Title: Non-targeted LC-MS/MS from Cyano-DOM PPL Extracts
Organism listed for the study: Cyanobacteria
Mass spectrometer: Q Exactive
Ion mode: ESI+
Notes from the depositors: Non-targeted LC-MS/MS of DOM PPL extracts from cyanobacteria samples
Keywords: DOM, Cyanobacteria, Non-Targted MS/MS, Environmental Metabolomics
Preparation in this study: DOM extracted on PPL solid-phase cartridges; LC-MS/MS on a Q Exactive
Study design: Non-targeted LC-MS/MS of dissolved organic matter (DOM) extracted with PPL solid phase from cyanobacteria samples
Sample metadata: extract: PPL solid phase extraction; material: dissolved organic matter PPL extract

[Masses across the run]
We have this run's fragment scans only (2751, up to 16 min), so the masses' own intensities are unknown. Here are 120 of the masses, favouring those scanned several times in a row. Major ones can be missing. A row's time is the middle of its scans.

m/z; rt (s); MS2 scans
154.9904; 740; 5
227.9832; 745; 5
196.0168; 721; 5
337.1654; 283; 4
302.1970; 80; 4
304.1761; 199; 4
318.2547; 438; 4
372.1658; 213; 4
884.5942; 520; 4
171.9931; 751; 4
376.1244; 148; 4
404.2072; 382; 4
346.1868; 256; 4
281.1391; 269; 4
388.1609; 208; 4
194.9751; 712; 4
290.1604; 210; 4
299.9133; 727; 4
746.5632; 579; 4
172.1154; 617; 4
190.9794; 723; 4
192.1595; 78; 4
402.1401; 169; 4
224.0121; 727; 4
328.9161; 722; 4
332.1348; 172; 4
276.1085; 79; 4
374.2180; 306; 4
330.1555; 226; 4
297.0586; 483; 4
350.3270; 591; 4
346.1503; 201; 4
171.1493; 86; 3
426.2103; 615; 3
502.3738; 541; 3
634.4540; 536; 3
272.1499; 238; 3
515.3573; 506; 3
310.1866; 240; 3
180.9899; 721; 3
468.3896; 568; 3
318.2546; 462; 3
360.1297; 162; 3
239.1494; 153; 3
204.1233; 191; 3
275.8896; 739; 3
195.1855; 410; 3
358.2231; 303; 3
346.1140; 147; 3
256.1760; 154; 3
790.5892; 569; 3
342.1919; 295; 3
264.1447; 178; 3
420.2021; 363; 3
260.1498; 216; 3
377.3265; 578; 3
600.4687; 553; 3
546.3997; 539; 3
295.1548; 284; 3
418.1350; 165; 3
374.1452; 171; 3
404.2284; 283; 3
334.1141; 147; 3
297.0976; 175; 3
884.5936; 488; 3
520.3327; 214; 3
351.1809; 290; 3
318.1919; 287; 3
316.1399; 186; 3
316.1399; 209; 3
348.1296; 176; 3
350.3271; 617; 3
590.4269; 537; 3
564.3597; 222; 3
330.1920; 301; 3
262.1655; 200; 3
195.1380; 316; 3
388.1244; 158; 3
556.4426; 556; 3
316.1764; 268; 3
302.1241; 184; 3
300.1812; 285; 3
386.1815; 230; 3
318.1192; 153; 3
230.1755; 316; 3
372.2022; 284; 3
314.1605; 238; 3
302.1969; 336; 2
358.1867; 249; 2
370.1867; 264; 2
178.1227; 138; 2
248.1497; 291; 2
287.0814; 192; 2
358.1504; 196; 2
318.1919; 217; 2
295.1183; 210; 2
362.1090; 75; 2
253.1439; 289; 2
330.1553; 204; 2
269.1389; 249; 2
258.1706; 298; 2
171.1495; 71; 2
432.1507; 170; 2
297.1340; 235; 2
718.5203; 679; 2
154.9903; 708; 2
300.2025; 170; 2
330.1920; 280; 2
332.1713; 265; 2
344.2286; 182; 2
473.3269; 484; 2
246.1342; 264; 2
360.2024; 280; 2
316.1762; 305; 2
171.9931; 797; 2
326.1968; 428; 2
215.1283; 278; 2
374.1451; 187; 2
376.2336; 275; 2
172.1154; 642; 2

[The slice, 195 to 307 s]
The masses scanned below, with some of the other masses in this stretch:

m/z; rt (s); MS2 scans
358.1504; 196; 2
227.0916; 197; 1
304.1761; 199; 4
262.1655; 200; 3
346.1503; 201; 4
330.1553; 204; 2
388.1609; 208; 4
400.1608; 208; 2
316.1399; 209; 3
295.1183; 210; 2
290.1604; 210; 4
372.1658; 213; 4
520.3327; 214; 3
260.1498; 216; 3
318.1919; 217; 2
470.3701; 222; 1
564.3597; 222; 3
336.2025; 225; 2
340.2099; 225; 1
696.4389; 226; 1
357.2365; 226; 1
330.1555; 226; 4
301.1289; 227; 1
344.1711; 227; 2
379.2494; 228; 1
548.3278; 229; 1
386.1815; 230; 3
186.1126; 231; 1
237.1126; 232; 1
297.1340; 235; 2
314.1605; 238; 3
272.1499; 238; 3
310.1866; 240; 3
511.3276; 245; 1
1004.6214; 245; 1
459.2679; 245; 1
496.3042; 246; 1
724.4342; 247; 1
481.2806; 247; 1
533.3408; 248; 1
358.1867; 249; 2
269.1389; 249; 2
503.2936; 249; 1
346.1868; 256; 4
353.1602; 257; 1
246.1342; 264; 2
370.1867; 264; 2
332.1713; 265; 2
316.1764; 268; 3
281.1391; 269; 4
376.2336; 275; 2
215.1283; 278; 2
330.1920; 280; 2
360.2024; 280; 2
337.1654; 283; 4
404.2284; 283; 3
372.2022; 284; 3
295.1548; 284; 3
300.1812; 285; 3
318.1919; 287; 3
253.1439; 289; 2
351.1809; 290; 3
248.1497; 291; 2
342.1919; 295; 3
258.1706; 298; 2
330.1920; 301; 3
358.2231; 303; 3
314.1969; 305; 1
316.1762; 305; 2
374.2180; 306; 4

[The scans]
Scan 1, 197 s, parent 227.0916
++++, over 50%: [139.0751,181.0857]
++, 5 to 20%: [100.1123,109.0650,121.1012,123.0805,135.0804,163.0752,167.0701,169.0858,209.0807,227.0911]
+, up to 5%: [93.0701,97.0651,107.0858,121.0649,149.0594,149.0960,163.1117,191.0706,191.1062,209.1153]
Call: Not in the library, but it fragments like Hydroxyphenyllactic acid (O=C(O)C(O)Cc1ccc(O)cc1) offset by +44.0262 = +C2H4O. Ion C11H15O5+, neutral C11H14O5. Treat the relationship as a lead only.
Peaks:
- m/z 93.0701 C7H9+ (C4H6O5 lost)
- m/z 97.0651 C6H9O+ (C5H6O4 lost)
- m/z 109.0650 C7H9O+ (C4H6O4 lost)
- m/z 123.0805 C8H11O+ (C3H4O4 lost)
- m/z 135.0804 C9H11O+ (C2H4O4 lost)
- m/z 139.0751 C8H11O2+ (C3H4O3 lost)
- m/z 149.0594 C9H9O2+ (C2H6O3 lost)
- m/z 163.0752 C10H11O2+ (CH2O2 + H2O lost)
- m/z 167.0701 C9H11O3+ (C2H4O2 lost)
- m/z 181.0857 C10H13O3+ (CH2O2 lost)
- m/z 191.0706 C11H11O3+ (2 H2O lost)
- m/z 209.0807 C11H13O4+ (H2O lost)
- m/z 227.0911 C11H15O5+ (precursor)

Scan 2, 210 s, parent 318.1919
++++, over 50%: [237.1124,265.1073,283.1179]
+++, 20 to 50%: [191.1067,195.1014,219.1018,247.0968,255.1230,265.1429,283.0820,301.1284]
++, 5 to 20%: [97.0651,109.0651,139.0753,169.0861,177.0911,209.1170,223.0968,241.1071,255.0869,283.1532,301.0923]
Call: Ion formula probably C15H28NO6+. Confidence 0.54.
Peaks:
- m/z 97.0651 C6H9O+
- m/z 109.0651 C7H9O+
- m/z 139.0753 C8H11O2+ (C7H17NO4 lost)
- m/z 169.0861 C9H13O3+ (C6H15NO3 lost)
- m/z 191.1067 C12H15O2+
- m/z 209.1170 C12H17O3+
- m/z 219.1018 C13H15O3+
- m/z 223.0968 C12H15O4+
- m/z 237.1124 C13H17O4+
- m/z 241.1071 C12H17O5+
- m/z 255.1230 C13H19O5+
- m/z 265.1429 C15H21O4+ (2 H2O + NH3 lost)
- m/z 283.1532 C15H23O5+ (H2O + NH3 lost)

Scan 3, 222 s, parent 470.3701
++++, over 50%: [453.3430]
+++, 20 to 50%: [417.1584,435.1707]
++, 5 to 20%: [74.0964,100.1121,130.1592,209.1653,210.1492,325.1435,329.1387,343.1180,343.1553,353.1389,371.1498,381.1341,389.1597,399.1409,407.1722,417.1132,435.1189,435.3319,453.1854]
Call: [M+NH4]+ of C24H44N4O4; a weak lead is O=C1CCCCC(=O)NCCCCCCNC(=O)CCCCC(=O)NCCCCCCN1 or something close to it. Confidence 0.51.
Peaks:
- m/z 74.0964 C4H12N+
- m/z 100.1121 C6H14N+
- m/z 130.1592 C8H20N+
- m/z 209.1653 C12H21N2O+
- m/z 210.1492 C12H20NO2+
- m/z 435.3319 C24H43N4O3+ (H2O + NH3 lost)
- m/z 453.3430 C24H45N4O4+ (NH3 lost)
Structure candidates for C24H44N4O4 [M+NH4]+, most likely first:
- O=C1CCCCC(=O)NCCCCCCNC(=O)CCCCC(=O)NCCCCCCN1: 27%
- O=C1CCCCCNC(=O)CCCCCNC(=O)CCCCCNC(=O)CCCCCN1: 4%
- something else: 69%

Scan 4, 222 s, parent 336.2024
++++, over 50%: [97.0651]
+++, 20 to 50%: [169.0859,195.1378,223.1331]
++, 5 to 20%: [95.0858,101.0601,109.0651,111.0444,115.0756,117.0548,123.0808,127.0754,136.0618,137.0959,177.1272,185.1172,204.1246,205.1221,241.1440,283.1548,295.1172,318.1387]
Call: Ion C15H30NO7+, likely [M+NH4]+ of C15H26O7; structure open. Confidence 0.80.
Peaks:
- m/z 95.0858 C7H11+
- m/z 97.0651 C6H9O+
- m/z 101.0601 C5H9O2+
- m/z 109.0651 C7H9O+
- m/z 111.0444 C6H7O2+
- m/z 115.0756 C6H11O2+
- m/z 117.0548 C5H9O3+
- m/z 123.0808 C8H11O+
- m/z 127.0754 C7H11O2+
- m/z 137.0959 C9H13O+
- m/z 169.0859 C9H13O3+
- m/z 177.1272 C12H17O+
- m/z 185.1172 C10H17O3+ (C5H13NO4 lost)
- m/z 195.1378 C12H19O2+
- m/z 204.1246 C9H18NO4+ (C6H12O3 lost)
- m/z 205.1221 C13H17O2+
- m/z 223.1331 C13H19O3+
- m/z 241.1440 C13H21O4+
- m/z 283.1548 C15H23O5+ (2 H2O + NH3 lost)

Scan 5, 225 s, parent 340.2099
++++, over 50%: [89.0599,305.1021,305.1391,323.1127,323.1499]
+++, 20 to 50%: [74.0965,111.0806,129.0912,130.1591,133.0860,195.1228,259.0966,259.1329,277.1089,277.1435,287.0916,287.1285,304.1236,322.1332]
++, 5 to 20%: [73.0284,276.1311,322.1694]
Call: Ion formula probably C18H30NO5+. The call may need more than this one scan. Some main peaks are unassigned, so the spectrum may be mixed.

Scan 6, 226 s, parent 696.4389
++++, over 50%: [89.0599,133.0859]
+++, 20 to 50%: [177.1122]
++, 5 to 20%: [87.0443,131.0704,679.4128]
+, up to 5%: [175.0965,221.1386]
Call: Likely HO-PEG15-OH, OCCOCCOCCOCCOCCOCCOCCOCCOCCOCCOCCOCCOCCOCCOCCO (C30H62O16, [M+NH4]+). Confidence 0.89. Class: Organooxygen compounds.
Peaks:
- m/z 87.0443 C4H7O2+
- m/z 89.0599 C4H9O2+ (*CCOCCO)
- m/z 131.0704 C6H11O3+
- m/z 133.0859 C6H13O3+ (*CCOCCOCCO)
- m/z 175.0965 C8H15O4+
- m/z 177.1122 C8H17O4+ (*CCOCCOCCOCCO)
- m/z 679.4128 C30H63O16+ (NH3 lost)
Structure candidates for C30H62O16 [M+NH4]+, most likely first:
- HO-PEG15-OH, OCCOCCOCCOCCOCCOCCOCCOCCOCCOCCOCCOCCOCCOCCOCCO: 89%
- something else: 11%

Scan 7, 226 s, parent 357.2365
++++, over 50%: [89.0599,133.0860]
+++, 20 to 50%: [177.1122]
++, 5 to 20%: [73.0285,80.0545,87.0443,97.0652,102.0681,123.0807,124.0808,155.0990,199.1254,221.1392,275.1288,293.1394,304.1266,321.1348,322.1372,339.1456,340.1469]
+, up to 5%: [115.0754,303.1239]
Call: By mass alone: 89.0599 C4H9O2+, 87.0443 C4H7O2+, 73.0285 C3H5O2+. Tentative formulas, best first: C18H33N2O5+ 0.31.

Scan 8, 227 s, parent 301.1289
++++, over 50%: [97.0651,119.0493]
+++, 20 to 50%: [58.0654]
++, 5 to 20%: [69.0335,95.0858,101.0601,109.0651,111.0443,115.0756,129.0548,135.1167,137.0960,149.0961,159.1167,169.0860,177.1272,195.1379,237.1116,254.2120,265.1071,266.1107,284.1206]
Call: [M+H]+ of C14H20O7; a weak lead is Cc1ccc(C(=O)OCC(O)C(O)C(O)C(O)CO)cc1 or something close to it. Confidence 0.50.
Peaks:
- m/z 69.0335 C4H5O+
- m/z 95.0858 C7H11+
- m/z 97.0651 C6H9O+
- m/z 101.0601 C5H9O2+
- m/z 109.0651 C7H9O+ (C7H12O6 lost)
- m/z 111.0443 C6H7O2+ (C8H14O5 lost)
- m/z 115.0756 C6H11O2+ (C8H10O5 lost)
- m/z 119.0493 C8H7O+ (C6H14O6 lost)
- m/z 129.0548 C6H9O3+ (C8H12O4 lost)
- m/z 135.1167 C10H15+ (C4H6O7 lost)
- m/z 137.0960 C9H13O+ (C5H8O6 lost)
- m/z 149.0961 C10H13O+ (C4H8O6 lost)
- m/z 159.1167 C12H15+ (C2H6O7 lost)
- m/z 169.0860 C9H13O3+ (C5H8O4 lost)
- m/z 177.1272 C12H17O+ (C2H4O6 lost)
- m/z 195.1379 C12H19O2+ (C2H2O5 lost)
- m/z 237.1116 C13H17O4+ (CH2O2 + H2O lost)
- m/z 265.1071 C14H17O5+ (2 H2O lost)
Structure candidates for C14H20O7 [M+H]+, most likely first:
- Cc1ccc(C(=O)OCC(O)C(O)C(O)C(O)CO)cc1: 24%
- Cc1ccccc1C(=O)OCC(O)C(O)C(O)C(O)CO: 8%
- something else: 68%

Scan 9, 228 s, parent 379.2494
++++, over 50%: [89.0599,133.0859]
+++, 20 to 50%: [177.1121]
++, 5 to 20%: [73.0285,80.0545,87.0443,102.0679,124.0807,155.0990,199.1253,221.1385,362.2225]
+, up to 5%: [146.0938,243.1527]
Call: Ion formula probably C22H35O5+. Confidence 0.74.
Peaks:
- m/z 73.0285 C3H5O2+
- m/z 87.0443 C4H7O2+

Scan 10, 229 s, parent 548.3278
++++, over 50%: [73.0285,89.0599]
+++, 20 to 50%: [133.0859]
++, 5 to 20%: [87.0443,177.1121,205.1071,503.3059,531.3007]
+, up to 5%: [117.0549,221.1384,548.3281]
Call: Ion C23H50NO13+, likely [M+NH4]+ of C23H46O13; structure open. Confidence 0.88. Class: Carboxylic acids and derivatives.
Peaks:
- m/z 73.0285 C3H5O2+
- m/z 87.0443 C4H7O2+
- m/z 89.0599 C4H9O2+
- m/z 133.0859 C6H13O3+
- m/z 177.1121 C8H17O4+
- m/z 205.1071 C9H17O5+
- m/z 503.3059 C22H47O12+ (CH3NO lost)
- m/z 531.3007 C23H47O13+ (NH3 lost)
- m/z 548.3281 C23H50NO13+ (precursor)
Structure candidates for C23H46O13 [M+NH4]+, most likely first:
- O=COCCOCCOCCOCCOCCOCCOCCOCCOCCOCCOCCO (in silico): 20%
- something else: 80%

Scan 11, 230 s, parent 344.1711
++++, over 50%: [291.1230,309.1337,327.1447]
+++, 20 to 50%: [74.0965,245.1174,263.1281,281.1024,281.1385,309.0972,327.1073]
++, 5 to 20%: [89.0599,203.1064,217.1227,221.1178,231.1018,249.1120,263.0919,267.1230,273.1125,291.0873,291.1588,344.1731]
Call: Ion formula C16H26NO7+; adduct and structure open. Confidence 1.00.
Peaks:
- m/z 89.0599 C4H9O2+
- m/z 203.1064 C13H15O2+
- m/z 217.1227 C14H17O2+
- m/z 221.1178 C13H17O3+ (C3H9NO4 lost)
- m/z 231.1018 C14H15O3+
- m/z 245.1174 C15H17O3+
- m/z 249.1120 C14H17O4+
- m/z 263.0919 C14H15O5+
- m/z 263.1281 C15H19O4+
- m/z 267.1230 C14H19O5+ (C2H7NO2 lost)
- m/z 273.1125 C16H17O4+
- m/z 281.1024 C14H17O6+
- m/z 281.1385 C15H21O5+ (CH5NO2 lost)
- m/z 291.1230 C16H19O5+ (2 H2O + NH3 lost)
- m/z 309.1337 C16H21O6+ (H2O + NH3 lost)
- m/z 327.1447 C16H23O7+ (NH3 lost)
- m/z 344.1731 C16H26NO7+ (precursor)

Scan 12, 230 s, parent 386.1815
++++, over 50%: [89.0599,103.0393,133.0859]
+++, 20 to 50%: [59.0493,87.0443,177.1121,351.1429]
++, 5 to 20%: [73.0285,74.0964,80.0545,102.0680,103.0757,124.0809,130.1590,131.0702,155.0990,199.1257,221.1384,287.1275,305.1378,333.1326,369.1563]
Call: Ion C18H28NO8+, likely [M+NH4]+ of C18H24O8; structure open. Confidence 0.96.
Peaks:
- m/z 59.0493 C3H7O+
- m/z 73.0285 C3H5O2+
- m/z 87.0443 C4H7O2+
- m/z 89.0599 C4H9O2+
- m/z 103.0393 C4H7O3+
- m/z 103.0757 C5H11O2+
- m/z 131.0702 C6H11O3+
- m/z 133.0859 C6H13O3+
- m/z 177.1121 C8H17O4+
- m/z 221.1384 C10H21O5+ (C8H7NO3 lost)
- m/z 287.1275 C17H19O4+
- m/z 305.1378 C17H21O5+
- m/z 333.1326 C18H21O6+ (2 H2O + NH3 lost)
- m/z 351.1429 C18H23O7+ (H2O + NH3 lost)
- m/z 369.1563 C18H25O8+ (NH3 lost)

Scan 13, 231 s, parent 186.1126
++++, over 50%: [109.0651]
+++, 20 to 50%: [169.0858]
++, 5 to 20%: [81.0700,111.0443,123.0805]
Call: Ion C9H16NO3+, likely [M+NH4]+ of C9H12O3; structure open. Confidence 0.96.
Peaks:
- m/z 81.0700 C6H9+ (C3H7NO3 lost)
- m/z 109.0651 C7H9O+ (C2H7NO2 lost)
- m/z 111.0443 C6H7O2+ (C3H9NO lost)
- m/z 123.0805 C8H11O+ (CH5NO2 lost)
- m/z 169.0858 C9H13O3+ (NH3 lost)
Structure candidates for C9H12O3 [M+NH4]+, most likely first:
- 3-methyl-2-(3-oxobutyl)-2H-furan-5-one, CC(=O)CCC1OC(=O)C=C1C: 8%
- 3,5-dimethyl-5-(2-oxopropyl)furan-2-one, CC(=O)CC1(C)C=C(C)C(=O)O1: 3%
- something else: 89%

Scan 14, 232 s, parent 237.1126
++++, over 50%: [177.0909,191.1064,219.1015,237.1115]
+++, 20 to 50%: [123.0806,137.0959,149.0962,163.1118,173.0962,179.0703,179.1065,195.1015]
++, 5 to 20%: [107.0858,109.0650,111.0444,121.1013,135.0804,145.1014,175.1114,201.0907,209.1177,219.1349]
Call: Ion formula C13H17O4+; adduct and structure open. Confidence 1.00.
Peaks:
- m/z 107.0858 C8H11+ (C5H6O4 lost)
- m/z 109.0650 C7H9O+ (C6H8O3 lost)
- m/z 111.0444 C6H7O2+ (C7H10O2 lost)
- m/z 121.1013 C9H13+ (C4H4O4 lost)
- m/z 123.0806 C8H11O+ (C5H6O3 lost)
- m/z 135.0804 C9H11O+ (C4H6O3 lost)
- m/z 137.0959 C9H13O+ (C4H4O3 lost)
- m/z 145.1014 C11H13+ (C2H4O4 lost)
- m/z 149.0962 C10H13O+ (C3H4O3 lost)
- m/z 163.1118 C11H15O+ (C2H2O3 lost)
- m/z 173.0962 C12H13O+ (CH2O2 + H2O lost)
- m/z 175.1114 C12H15O+ (CH2O3 lost)
- m/z 177.0909 C11H13O2+ (C2H4O2 lost)
- m/z 179.0703 C10H11O3+ (C3H6O lost)
- m/z 179.1065 C11H15O2+ (C2H2O2 lost)
- m/z 191.1064 C12H15O2+ (CH2O2 lost)
- m/z 195.1015 C11H15O3+ (C2H2O lost)
- m/z 201.0907 C13H13O2+ (2 H2O lost)
- m/z 209.1177 C12H17O3+ (CO lost)
- m/z 219.1015 C13H15O3+ (H2O lost)
- m/z 237.1115 C13H17O4+ (precursor)

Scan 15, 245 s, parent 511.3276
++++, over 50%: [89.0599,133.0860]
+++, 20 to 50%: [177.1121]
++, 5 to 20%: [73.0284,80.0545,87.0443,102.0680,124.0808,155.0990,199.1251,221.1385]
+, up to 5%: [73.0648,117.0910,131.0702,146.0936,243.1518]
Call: By mass alone: 89.0599 C4H9O2+, 87.0443 C4H7O2+, 73.0284 C3H5O2+.

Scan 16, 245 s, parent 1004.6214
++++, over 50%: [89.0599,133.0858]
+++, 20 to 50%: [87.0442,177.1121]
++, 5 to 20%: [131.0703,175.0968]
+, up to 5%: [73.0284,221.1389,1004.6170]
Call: Likely OCCOCCOCCOCCOCCOCCOCCOCCOCCOCCOCCOCCOCCOCCOCCOCCOCCOCCOCCOCCOCCOCCO (C44H90O23, [M+NH4]+). Confidence 0.75.
Peaks:
- m/z 87.0442 C4H7O2+
- m/z 89.0599 C4H9O2+ (*CCOCCO)
- m/z 131.0703 C6H11O3+
- m/z 133.0858 C6H13O3+ (*CCOCCOCCO)
- m/z 175.0968 C8H15O4+
- m/z 177.1121 C8H17O4+ (*CCOCCOCCOCCO)
- m/z 221.1389 C10H21O5+ (*CCOCCOCCOCCOCCO)
- m/z 1004.6170 C44H94NO23+ (precursor)
Structure candidates for C44H90O23 [M+NH4]+, most likely first:
- OCCOCCOCCOCCOCCOCCOCCOCCOCCOCCOCCOCCOCCOCCOCCOCCOCCOCCOCCOCCOCCOCCO: 75%
- something else: 25%

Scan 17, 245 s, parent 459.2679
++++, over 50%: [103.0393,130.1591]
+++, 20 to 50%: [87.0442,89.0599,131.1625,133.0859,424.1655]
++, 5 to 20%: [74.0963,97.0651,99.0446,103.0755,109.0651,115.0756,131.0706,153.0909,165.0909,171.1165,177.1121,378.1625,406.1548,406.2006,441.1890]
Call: By mass alone: 171.1165 C13H15+, 130.1591 C8H20N+, 103.0393 C4H7O3+, 99.0446 C5H7O2+, 89.0599 C4H9O2+, 87.0442 C4H7O2+, 74.0963 C4H12N+.

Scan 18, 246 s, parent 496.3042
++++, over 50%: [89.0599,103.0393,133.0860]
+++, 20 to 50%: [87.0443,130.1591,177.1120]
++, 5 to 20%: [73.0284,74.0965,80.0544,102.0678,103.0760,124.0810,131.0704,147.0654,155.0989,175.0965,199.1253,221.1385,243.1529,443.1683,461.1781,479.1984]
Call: By mass alone: 130.1591 C8H20N+, 103.0760 C5H11O2+, 103.0393 C4H7O3+, 89.0599 C4H9O2+, 87.0443 C4H7O2+, 74.0965 C4H12N+, 73.0284 C3H5O2+. Tentative formulas, best first: C23H47NO8P+ 0.34.

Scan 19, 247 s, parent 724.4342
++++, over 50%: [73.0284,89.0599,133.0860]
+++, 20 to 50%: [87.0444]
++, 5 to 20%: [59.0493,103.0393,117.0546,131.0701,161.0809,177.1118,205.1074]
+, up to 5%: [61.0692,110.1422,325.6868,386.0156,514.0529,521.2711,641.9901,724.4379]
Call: Ion C31H66NO17+, likely [M+NH4]+ of C31H62O17; structure open. Confidence 0.81.
Peaks:
- m/z 59.0493 C3H7O+
- m/z 73.0284 C3H5O2+
- m/z 87.0444 C4H7O2+
- m/z 89.0599 C4H9O2+
- m/z 103.0393 C4H7O3+
- m/z 117.0546 C5H9O3+
- m/z 131.0701 C6H11O3+
- m/z 133.0860 C6H13O3+
- m/z 161.0809 C7H13O4+
- m/z 177.1118 C8H17O4+
- m/z 205.1074 C9H17O5+
- m/z 724.4379 C31H66NO17+ (precursor)
Structure candidates for C31H62O17 [M+NH4]+, most likely first:
- O=C(O)CCOCCOCCOCCOCCOCCOCCOCCOCCOCCOCCOCCOCCOCCOCCO: 15%
- O=COCCOCCOCCOCCOCCOCCOCCOCCOCCOCCOCCOCCOCCOCCOCCO (in silico): 10%
- COC(=O)COCCOCCOCCOCCOCCOCCOCCOCCOCCOCCOCCOCCOCCOCCO: 8%
- something else: 67%

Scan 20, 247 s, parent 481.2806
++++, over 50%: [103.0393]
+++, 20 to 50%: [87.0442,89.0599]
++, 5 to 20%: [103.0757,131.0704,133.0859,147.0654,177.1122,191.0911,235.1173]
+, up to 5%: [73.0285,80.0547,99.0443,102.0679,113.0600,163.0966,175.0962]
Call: By mass alone: 103.0393 C4H7O3+, 89.0599 C4H9O2+, 87.0442 C4H7O2+. Tentative formulas, best first: C26H41O8+ 0.49.

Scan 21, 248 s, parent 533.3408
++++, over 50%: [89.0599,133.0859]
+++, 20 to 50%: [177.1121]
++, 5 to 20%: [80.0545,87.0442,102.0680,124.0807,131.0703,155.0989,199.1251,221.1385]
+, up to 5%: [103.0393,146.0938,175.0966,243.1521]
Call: By mass alone: 89.0599 C4H9O2+, 87.0442 C4H7O2+.

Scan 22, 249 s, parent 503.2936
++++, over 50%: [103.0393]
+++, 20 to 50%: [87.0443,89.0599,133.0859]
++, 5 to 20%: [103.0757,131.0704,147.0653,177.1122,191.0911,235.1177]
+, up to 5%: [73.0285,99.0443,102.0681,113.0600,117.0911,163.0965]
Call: By mass alone: 103.0393 C4H7O3+, 89.0599 C4H9O2+, 87.0443 C4H7O2+.

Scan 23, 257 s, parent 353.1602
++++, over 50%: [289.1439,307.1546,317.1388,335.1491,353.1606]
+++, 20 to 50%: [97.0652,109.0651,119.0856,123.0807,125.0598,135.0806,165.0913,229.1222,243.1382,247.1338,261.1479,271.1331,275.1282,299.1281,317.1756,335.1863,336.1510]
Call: Ion C18H25O7+, likely [M+H]+ of C18H24O7; structure open. Confidence 0.83.
Peaks:
- m/z 97.0652 C6H9O+
- m/z 109.0651 C7H9O+
- m/z 119.0856 C9H11+
- m/z 123.0807 C8H11O+
- m/z 125.0598 C7H9O2+
- m/z 135.0806 C9H11O+
- m/z 165.0913 C10H13O2+ (C8H12O5 lost)
- m/z 229.1222 C15H17O2+ (C3H8O5 lost)
- m/z 243.1382 C16H19O2+ (C2H6O5 lost)
- m/z 247.1338 C15H19O3+ (C3H6O4 lost)
- m/z 261.1479 C16H21O3+ (C2H4O4 lost)
- m/z 271.1331 C17H19O3+
- m/z 275.1282 C16H19O4+ (C2H6O3 lost)
- m/z 289.1439 C17H21O4+ (CH2O2 + H2O lost)
- m/z 299.1281 C18H19O4+ (3 H2O lost)
- m/z 307.1546 C17H23O5+ (CH2O2 lost)
- m/z 317.1388 C18H21O5+ (2 H2O lost)
- m/z 335.1491 C18H23O6+ (H2O lost)
- m/z 353.1606 C18H25O7+ (precursor)

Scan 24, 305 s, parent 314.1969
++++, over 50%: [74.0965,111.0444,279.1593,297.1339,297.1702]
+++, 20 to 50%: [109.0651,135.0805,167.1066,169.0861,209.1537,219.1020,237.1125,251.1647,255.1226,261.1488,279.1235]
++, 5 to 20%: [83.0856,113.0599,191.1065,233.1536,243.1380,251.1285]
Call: Ion formula probably C16H28NO5+. Confidence 0.79.
Peaks:
- m/z 83.0856 C6H11+
- m/z 109.0651 C7H9O+
- m/z 111.0444 C6H7O2+
- m/z 113.0599 C6H9O2+
- m/z 135.0805 C9H11O+ (C7H17NO4 lost)
- m/z 167.1066 C10H15O2+ (C6H13NO3 lost)
- m/z 169.0861 C9H13O3+ (C7H15NO2 lost)
- m/z 209.1537 C13H21O2+ (C3H7NO3 lost)
- m/z 219.1020 C13H15O3+
- m/z 233.1536 C15H21O2+
- m/z 237.1125 C13H17O4+
- m/z 243.1380 C16H19O2+
- m/z 251.1285 C14H19O4+
- m/z 251.1647 C15H23O3+ (CH5NO2 lost)
- m/z 255.1226 C13H19O5+ (C3H9N lost)
- m/z 261.1488 C16H21O3+ (2 H2O + NH3 lost)
- m/z 279.1593 C16H23O4+ (H2O + NH3 lost)
- m/z 297.1702 C16H25O5+ (NH3 lost)

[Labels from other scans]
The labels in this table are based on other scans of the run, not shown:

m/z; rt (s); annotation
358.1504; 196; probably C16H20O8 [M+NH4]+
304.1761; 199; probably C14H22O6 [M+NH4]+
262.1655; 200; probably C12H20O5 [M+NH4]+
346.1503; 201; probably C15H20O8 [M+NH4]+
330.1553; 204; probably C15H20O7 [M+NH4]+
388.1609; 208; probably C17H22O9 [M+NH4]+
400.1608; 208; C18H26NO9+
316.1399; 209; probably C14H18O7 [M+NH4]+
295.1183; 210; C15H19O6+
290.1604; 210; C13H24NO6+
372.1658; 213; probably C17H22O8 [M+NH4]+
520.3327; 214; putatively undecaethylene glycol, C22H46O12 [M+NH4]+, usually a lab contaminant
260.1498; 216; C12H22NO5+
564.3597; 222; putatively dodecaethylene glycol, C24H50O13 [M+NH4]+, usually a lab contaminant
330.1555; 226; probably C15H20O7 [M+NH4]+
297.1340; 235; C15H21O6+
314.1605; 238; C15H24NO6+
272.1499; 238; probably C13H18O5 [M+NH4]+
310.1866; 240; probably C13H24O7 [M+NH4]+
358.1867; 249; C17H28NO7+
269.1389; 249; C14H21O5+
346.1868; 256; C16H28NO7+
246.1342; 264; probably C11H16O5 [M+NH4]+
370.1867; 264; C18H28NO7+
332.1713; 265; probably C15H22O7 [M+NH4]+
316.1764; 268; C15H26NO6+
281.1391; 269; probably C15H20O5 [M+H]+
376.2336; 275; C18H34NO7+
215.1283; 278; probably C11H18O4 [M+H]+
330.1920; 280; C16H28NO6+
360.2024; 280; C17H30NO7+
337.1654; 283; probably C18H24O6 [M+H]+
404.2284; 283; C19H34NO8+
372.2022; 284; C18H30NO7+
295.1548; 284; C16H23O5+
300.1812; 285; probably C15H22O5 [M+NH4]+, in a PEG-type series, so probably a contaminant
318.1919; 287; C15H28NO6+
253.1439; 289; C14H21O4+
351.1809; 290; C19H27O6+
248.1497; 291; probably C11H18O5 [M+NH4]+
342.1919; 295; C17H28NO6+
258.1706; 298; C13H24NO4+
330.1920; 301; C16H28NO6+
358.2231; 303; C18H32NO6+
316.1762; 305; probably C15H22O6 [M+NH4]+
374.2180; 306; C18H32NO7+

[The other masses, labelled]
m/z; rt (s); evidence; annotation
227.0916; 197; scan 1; C11H15O5+
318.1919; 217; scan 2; tentatively C15H28NO6+
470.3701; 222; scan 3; tentatively O=C1CCCCC(=O)NCCCCCCNC(=O)CCCCC(=O)NCCCCCCN1 or an isomer, C24H44N4O4 [M+NH4]+, usually a lab contaminant
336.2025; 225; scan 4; probably C15H26O7 [M+NH4]+
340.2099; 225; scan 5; tentatively C18H30NO5+ (the spectrum may be mixed)
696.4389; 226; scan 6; likely HO-PEG15-OH, C30H62O16 [M+NH4]+, usually a lab contaminant
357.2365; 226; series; probably an ethoxylated polymer, one of a series with steps of C2H4O
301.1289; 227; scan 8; tentatively Cc1ccc(C(=O)OCC(O)C(O)C(O)C(O)CO)cc1 or an isomer, C14H20O7 [M+H]+
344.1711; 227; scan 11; C16H26NO7+
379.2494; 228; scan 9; tentatively C22H35O5+
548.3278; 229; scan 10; probably C23H46O13 [M+NH4]+, in a PEG-type series, so probably a contaminant
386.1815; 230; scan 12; probably C18H24O8 [M+NH4]+
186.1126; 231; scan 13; probably C9H12O3 [M+NH4]+
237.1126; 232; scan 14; C13H17O4+
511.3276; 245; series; probably an ethoxylated polymer, one of a series with steps of C2H4O
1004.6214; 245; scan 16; likely OCCOCCOCCOCCOCCOCCOCCOCCOCCOCCOCCOCCOCCOCCOCCOCCOCCOCCOCCOCCOCCOCCO, C44H90O23 [M+NH4]+, usually a lab contaminant
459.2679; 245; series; probably an ethoxylated polymer, one of a series with steps of C2H4O
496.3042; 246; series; probably an ethoxylated polymer, one of a series with steps of C2H4O
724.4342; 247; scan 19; probably C31H62O17 [M+NH4]+
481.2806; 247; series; probably an ethoxylated polymer, one of a series with steps of C2H4O
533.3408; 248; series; probably an ethoxylated polymer, one of a series with steps of C2H4O
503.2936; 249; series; probably an ethoxylated polymer, one of a series with steps of C2H4O
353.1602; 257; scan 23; probably C18H24O7 [M+H]+
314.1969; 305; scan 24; tentatively C16H28NO5+